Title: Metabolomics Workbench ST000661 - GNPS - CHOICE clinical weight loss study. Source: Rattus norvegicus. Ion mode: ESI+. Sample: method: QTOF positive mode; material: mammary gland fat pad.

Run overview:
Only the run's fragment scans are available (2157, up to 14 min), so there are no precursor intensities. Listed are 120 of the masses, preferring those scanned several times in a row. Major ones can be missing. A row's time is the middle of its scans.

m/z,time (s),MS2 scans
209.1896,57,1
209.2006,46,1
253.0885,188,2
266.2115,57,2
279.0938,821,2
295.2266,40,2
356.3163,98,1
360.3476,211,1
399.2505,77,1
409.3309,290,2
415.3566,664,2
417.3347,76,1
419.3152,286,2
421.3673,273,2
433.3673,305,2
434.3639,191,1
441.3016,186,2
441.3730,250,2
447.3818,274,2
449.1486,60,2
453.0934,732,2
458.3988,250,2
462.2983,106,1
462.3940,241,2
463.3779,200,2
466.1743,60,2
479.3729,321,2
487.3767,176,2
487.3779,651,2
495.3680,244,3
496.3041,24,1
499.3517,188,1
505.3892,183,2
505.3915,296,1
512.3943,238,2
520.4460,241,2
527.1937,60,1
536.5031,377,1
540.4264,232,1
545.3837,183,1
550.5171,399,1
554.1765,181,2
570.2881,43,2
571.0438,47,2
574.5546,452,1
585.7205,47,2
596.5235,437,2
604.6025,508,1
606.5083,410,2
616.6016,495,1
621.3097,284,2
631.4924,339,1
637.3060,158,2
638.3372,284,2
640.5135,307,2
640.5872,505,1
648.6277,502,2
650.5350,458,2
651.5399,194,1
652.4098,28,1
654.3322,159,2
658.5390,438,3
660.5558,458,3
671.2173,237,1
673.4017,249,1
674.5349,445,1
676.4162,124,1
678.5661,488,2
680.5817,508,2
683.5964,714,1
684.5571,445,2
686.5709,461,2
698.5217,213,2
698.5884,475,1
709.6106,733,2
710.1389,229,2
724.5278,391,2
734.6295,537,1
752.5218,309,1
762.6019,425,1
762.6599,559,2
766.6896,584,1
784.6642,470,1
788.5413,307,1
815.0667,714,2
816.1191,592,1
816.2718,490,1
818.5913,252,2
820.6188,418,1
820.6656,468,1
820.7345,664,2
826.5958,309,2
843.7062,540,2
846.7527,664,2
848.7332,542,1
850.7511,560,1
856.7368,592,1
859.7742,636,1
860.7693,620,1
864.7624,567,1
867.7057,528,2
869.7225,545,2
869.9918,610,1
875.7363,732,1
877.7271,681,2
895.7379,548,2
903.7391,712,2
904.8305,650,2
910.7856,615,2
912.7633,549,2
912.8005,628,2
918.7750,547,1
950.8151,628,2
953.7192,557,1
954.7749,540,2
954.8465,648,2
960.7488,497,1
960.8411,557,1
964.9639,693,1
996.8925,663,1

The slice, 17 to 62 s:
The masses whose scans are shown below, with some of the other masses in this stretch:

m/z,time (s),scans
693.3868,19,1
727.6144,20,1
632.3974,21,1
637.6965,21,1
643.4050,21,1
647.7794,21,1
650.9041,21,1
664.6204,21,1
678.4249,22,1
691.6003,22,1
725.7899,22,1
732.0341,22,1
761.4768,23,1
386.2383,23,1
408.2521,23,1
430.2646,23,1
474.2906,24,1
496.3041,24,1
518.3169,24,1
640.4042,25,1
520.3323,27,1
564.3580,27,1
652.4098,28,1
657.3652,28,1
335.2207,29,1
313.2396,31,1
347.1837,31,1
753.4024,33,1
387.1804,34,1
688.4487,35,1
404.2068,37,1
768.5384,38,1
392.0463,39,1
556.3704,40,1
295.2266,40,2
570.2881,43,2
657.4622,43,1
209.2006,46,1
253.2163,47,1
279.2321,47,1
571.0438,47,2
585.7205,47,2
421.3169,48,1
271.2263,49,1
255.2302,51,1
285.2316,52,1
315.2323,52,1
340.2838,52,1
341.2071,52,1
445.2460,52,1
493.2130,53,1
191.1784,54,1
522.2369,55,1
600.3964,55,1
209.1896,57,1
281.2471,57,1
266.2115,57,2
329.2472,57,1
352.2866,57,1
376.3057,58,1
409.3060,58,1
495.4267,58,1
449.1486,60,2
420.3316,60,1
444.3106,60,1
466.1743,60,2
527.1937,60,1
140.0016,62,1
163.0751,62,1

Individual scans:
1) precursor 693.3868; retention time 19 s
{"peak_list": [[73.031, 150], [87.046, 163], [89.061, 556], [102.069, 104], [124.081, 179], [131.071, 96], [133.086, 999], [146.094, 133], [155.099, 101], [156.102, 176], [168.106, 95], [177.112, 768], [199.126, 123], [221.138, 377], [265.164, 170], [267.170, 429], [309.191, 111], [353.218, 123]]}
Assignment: By mass alone: 131.071 C6H11O3+.

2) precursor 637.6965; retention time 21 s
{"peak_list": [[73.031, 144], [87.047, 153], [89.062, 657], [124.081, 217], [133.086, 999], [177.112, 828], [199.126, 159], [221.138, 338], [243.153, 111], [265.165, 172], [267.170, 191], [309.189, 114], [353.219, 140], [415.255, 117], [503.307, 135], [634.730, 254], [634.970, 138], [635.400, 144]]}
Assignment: No annotation.

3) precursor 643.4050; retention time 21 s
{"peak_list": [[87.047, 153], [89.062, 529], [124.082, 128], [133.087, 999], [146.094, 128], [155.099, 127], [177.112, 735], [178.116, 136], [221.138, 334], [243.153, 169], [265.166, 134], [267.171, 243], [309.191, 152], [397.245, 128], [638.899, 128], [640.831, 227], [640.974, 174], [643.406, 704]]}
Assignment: By mass alone: 133.087 C6H13O3+. Often a marker: 133.087 (polyethylene glycol unit); isomers are possible.

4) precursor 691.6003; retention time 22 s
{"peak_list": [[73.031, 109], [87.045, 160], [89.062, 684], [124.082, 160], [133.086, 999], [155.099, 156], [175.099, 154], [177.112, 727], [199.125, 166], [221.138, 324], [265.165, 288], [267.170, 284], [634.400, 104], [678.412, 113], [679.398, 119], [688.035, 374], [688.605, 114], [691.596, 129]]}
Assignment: By mass alone: 87.045 C4H7O2+.

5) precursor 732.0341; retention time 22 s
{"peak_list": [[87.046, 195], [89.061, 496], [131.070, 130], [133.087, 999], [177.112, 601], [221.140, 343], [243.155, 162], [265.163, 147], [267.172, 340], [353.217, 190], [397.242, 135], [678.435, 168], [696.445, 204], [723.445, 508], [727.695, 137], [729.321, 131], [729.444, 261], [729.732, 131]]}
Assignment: By mass alone: 133.087 C6H13O3+. Often a marker: 133.087 (polyethylene glycol unit); isomers are possible.

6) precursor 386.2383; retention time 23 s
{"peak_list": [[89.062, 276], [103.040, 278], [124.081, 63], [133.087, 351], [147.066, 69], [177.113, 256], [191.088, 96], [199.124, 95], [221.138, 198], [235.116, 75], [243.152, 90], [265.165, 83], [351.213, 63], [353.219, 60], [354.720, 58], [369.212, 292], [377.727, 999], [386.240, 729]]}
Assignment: Losses from the precursor: NH3 to 369.212. By mass alone: 133.087 C6H13O3+. Often a marker: 133.087 (polyethylene glycol unit); isomers are possible.

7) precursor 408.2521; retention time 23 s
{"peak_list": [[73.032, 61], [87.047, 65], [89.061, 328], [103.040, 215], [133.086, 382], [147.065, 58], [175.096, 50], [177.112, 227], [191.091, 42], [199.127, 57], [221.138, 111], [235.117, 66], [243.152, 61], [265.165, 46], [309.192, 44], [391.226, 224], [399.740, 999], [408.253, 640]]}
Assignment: Losses from the precursor: NH3 to 391.226. By mass alone: 103.040 C4H7O3+.

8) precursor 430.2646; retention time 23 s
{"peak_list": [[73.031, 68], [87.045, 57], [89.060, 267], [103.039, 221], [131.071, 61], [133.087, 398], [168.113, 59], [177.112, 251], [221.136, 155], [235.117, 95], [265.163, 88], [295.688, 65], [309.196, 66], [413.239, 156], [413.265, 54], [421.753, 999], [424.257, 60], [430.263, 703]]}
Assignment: Losses from the precursor: NH3 to 413.239. By mass alone: 168.113 C8H14N3O+, 133.087 C6H13O3+, 131.071 C6H11O3+, 103.039 C4H7O3+, 89.060 C4H9O2+, 87.045 C4H7O2+. Often a marker: 133.087 (polyethylene glycol unit), 89.060 (polyethylene glycol unit); isomers are possible.

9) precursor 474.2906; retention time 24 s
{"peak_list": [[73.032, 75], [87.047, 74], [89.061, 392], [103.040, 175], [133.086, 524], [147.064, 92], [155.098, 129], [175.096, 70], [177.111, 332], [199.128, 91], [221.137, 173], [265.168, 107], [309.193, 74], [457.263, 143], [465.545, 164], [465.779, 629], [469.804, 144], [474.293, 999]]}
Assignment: Best ion formula, uncertain: C20H44NO11+. The call may need more than this one scan.

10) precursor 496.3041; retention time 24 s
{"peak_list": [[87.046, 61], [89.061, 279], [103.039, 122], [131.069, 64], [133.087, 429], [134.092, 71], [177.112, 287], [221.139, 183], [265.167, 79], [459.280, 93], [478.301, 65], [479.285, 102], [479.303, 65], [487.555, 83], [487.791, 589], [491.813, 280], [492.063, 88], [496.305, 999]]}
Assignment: By mass alone: 133.087 C6H13O3+, 103.039 C4H7O3+, 89.061 C4H9O2+. Often a marker: 133.087 (polyethylene glycol unit), 89.061 (polyethylene glycol unit); isomers are possible.

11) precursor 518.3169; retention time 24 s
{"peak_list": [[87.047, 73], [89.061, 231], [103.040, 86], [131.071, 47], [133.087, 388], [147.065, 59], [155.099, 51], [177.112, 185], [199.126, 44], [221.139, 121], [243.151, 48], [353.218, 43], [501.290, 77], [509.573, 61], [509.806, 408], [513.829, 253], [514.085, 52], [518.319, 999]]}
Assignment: Best ion formula, uncertain: C22H48NO12+. The call may need more than this one scan.

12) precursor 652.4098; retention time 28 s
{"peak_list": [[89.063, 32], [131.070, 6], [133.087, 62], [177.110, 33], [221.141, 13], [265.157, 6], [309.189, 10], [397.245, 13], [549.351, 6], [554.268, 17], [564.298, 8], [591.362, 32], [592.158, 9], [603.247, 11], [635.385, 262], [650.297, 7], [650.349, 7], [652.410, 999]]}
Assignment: [M+NH4]+ of C28H58O15; best candidate, uncertain: HO-PEG14-OH, OCCOCCOCCOCCOCCOCCOCCOCCOCCOCCOCCOCCOCCOCCO. Confidence 0.61. Likely class: Organooxygen compounds.
Annotated peaks:
- m/z 133.087 C6H13O3+
- m/z 591.362 C26H55O14+ (loss of C2H7NO)
- m/z 635.385 C28H59O15+ (loss of NH3)
- m/z 652.410 precursor
Chance of each structure for C28H58O15 [M+NH4]+:
- HO-PEG14-OH, OCCOCCOCCOCCOCCOCCOCCOCCOCCOCCOCCOCCOCCOCCO: 0.61
- something else: 0.39

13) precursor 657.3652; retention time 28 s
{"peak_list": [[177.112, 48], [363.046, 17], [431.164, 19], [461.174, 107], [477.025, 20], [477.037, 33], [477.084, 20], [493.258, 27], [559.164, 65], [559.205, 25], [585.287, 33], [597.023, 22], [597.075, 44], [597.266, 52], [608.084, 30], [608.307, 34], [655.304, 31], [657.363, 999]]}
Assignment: Comes out with scan 12, and the two masses fit one molecule, C28H58O15, as [M+NH4]+ there and [M+Na]+ here. So this ion is probably C28H58NaO15+.

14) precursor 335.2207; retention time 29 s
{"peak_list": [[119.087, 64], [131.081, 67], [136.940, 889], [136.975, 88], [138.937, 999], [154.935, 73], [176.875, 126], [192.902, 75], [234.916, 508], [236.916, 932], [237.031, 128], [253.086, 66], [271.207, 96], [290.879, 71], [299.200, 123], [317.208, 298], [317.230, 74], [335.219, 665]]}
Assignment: Best ion formula, uncertain: C20H31O4+. The call may need more than this one scan. Some main peaks are unassigned, so the spectrum may be mixed.

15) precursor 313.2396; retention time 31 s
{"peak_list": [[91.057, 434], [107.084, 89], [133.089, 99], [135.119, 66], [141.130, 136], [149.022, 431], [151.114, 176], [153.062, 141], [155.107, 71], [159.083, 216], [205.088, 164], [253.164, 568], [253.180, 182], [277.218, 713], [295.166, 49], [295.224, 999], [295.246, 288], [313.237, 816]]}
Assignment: Losses from the precursor: 2 H2O to 277.218. By mass alone: 155.107 C9H15O2+.

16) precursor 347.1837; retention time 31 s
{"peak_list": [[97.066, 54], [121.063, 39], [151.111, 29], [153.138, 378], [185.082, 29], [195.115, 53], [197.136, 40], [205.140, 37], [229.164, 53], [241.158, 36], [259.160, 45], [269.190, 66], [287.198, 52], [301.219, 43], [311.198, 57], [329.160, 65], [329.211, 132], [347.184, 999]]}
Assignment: Best ion formula, uncertain: C20H27O5+. The call may need more than this one scan.

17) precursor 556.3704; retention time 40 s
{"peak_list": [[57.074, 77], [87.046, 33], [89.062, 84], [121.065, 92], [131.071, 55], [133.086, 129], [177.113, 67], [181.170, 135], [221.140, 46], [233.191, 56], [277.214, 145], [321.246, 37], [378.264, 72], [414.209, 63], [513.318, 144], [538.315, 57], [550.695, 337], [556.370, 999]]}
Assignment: By mass alone: 131.071 C6H11O3+, 121.065 C8H9O+.

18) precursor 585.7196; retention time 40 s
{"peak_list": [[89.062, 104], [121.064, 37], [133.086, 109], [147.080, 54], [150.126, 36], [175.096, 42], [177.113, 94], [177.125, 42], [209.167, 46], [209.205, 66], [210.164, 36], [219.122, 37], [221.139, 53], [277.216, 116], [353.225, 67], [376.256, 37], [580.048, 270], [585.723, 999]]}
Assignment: Unknown.

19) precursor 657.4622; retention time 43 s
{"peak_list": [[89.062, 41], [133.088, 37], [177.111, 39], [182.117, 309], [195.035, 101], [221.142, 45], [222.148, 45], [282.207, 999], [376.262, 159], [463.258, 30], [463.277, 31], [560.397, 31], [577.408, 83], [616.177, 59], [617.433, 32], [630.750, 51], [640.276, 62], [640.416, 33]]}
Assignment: Ranked ion formulas (unconfirmed): C42H61N2O4+, score 0.09.

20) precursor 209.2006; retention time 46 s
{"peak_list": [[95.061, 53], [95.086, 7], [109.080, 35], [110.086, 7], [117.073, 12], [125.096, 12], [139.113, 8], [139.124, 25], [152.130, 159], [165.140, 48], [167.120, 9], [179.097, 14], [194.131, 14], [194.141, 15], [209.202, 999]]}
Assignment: The ion is C13H25N2+. A better scan would help confirm this.

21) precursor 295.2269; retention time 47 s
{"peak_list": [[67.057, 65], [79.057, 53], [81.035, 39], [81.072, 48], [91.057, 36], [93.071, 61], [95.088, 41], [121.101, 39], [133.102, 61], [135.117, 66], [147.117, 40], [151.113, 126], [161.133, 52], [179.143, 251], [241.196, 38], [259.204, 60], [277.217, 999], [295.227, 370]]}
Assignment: C18H31O3+; most likely C18H30O3 as [M+H]+. No structure assigned. Confidence 0.90.
Annotated peaks:
- m/z 133.102 C10H13+
- m/z 135.117 C10H15+
- m/z 147.117 C11H15+
- m/z 151.113 C10H15O+
- m/z 161.133 C12H17+
- m/z 179.143 C12H19O+
- m/z 259.204 C18H27O+ (loss of 2 H2O)
- m/z 277.217 C18H29O2+ (loss of H2O)
- m/z 295.227 precursor

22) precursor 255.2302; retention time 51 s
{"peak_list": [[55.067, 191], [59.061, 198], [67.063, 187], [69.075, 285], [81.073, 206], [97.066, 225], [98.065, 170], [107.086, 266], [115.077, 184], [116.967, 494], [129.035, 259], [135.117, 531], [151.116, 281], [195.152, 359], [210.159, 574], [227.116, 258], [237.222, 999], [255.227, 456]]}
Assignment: Best ion formula, uncertain: C16H31O2+.

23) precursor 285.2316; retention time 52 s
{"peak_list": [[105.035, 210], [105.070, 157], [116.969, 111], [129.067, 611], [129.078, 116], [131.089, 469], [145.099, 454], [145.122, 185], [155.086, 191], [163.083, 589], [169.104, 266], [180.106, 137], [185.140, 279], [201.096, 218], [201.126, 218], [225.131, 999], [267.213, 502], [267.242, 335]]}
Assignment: By mass alone: 155.086 C12H11+, 105.070 C8H9+.

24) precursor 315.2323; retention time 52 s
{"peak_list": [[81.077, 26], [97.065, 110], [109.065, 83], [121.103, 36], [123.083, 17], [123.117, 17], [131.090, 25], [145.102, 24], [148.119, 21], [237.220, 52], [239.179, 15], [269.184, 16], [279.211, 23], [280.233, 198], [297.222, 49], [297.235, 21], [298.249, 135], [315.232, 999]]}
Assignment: The ion is C21H31O2+.

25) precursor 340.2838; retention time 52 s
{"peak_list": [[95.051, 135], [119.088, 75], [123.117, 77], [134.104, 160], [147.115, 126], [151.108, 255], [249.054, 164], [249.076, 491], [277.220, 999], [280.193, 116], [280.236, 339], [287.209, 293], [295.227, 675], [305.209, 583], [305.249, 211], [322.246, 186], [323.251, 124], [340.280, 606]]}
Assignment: Best ion formula, uncertain: C20H38NO3+.

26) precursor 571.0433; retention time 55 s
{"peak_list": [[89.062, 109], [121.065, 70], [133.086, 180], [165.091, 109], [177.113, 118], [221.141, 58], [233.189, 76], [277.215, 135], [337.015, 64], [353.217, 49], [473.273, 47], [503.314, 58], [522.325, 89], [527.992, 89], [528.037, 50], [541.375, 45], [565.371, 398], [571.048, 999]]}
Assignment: Losses from the precursor: HNCO to 528.037. By mass alone: 121.065 C8H9O+.

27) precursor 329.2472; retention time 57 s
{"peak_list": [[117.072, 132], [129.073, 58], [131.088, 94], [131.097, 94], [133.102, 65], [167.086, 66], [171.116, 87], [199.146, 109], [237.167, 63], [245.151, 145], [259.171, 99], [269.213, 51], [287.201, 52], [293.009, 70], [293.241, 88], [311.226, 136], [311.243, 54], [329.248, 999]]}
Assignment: Best ion formula, uncertain: C22H33O2+.

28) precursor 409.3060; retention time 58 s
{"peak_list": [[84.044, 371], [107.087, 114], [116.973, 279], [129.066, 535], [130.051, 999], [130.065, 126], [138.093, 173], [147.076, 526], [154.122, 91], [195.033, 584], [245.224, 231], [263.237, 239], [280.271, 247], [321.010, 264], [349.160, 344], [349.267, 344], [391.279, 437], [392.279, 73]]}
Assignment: By mass alone: 147.076 C5H11N2O3+, 130.065 C9H8N+, 130.051 C5H8NO3+, 107.087 C8H11+, 84.044 C4H6NO+. Often a marker: 84.044 (glutamate or glutamine fragment); isomers are possible.

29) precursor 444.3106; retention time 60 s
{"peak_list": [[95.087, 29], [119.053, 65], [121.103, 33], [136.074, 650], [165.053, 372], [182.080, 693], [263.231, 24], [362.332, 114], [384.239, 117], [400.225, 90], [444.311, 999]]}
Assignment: Best ion formula, uncertain: C27H42NO4+. The call may need more than this one scan.

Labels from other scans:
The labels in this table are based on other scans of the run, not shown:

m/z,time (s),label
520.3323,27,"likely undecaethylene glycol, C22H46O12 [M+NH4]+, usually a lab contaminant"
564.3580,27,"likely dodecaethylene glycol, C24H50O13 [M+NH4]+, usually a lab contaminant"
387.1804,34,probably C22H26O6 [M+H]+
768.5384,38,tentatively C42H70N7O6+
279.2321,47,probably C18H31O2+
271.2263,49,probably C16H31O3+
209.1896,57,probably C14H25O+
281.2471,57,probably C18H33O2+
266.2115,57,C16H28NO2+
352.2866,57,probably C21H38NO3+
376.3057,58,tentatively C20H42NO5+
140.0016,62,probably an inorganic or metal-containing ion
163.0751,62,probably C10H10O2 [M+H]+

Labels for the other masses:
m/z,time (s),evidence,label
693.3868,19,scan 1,unassigned
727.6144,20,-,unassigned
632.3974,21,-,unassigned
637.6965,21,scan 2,unassigned
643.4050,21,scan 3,unassigned
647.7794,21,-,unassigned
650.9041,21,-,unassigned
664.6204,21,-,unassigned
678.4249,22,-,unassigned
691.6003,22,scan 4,unassigned
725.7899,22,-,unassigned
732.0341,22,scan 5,unassigned
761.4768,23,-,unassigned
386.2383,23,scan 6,unassigned
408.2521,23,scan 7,unassigned
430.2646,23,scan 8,unassigned
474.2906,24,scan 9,tentatively C20H44NO11+
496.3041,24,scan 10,unassigned
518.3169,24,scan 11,tentatively C22H48NO12+
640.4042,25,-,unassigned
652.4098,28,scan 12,"tentatively HO-PEG14-OH, C28H58O15 [M+NH4]+, usually a lab contaminant"
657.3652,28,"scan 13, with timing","probably [M+Na]+ of the molecule that gives 652.4098 (tentatively HO-PEG14-OH), usually a lab contaminant"
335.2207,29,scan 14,tentatively C20H31O4+ (the spectrum may be mixed)
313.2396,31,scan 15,unassigned
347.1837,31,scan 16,tentatively C20H27O5+
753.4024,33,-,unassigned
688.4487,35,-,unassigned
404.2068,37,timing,probably [M+NH4]+ of the molecule that gives 387.1804 (C22H26O6)
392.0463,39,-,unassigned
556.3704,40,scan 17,unassigned
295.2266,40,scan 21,probably C18H30O3 [M+H]+
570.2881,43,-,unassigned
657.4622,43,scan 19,unassigned
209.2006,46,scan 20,probably C13H25N2+
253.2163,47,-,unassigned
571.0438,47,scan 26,unassigned
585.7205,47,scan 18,unassigned
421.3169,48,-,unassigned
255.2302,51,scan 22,tentatively C16H31O2+
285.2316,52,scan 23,unassigned
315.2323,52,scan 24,probably C21H31O2+
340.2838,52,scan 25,tentatively C20H38NO3+
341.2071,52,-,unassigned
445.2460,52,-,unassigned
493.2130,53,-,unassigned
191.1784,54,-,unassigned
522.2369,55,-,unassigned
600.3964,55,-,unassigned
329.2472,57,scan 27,tentatively C22H33O2+
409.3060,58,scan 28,unassigned
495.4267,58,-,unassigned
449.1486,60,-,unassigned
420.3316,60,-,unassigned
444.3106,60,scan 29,tentatively C27H42NO4+
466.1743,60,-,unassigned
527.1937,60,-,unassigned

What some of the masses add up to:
- At 28 s, 2 masses probably come from one molecule, tentatively HO-PEG14-OH (C28H58O15), usually a lab contaminant: 652.4098 [M+NH4]+ and 657.3652 [M+Na]+.
- At 34 s, 2 masses probably come from one molecule, C22H26O6: 387.1804 [M+H]+ and 404.2068 [M+NH4]+.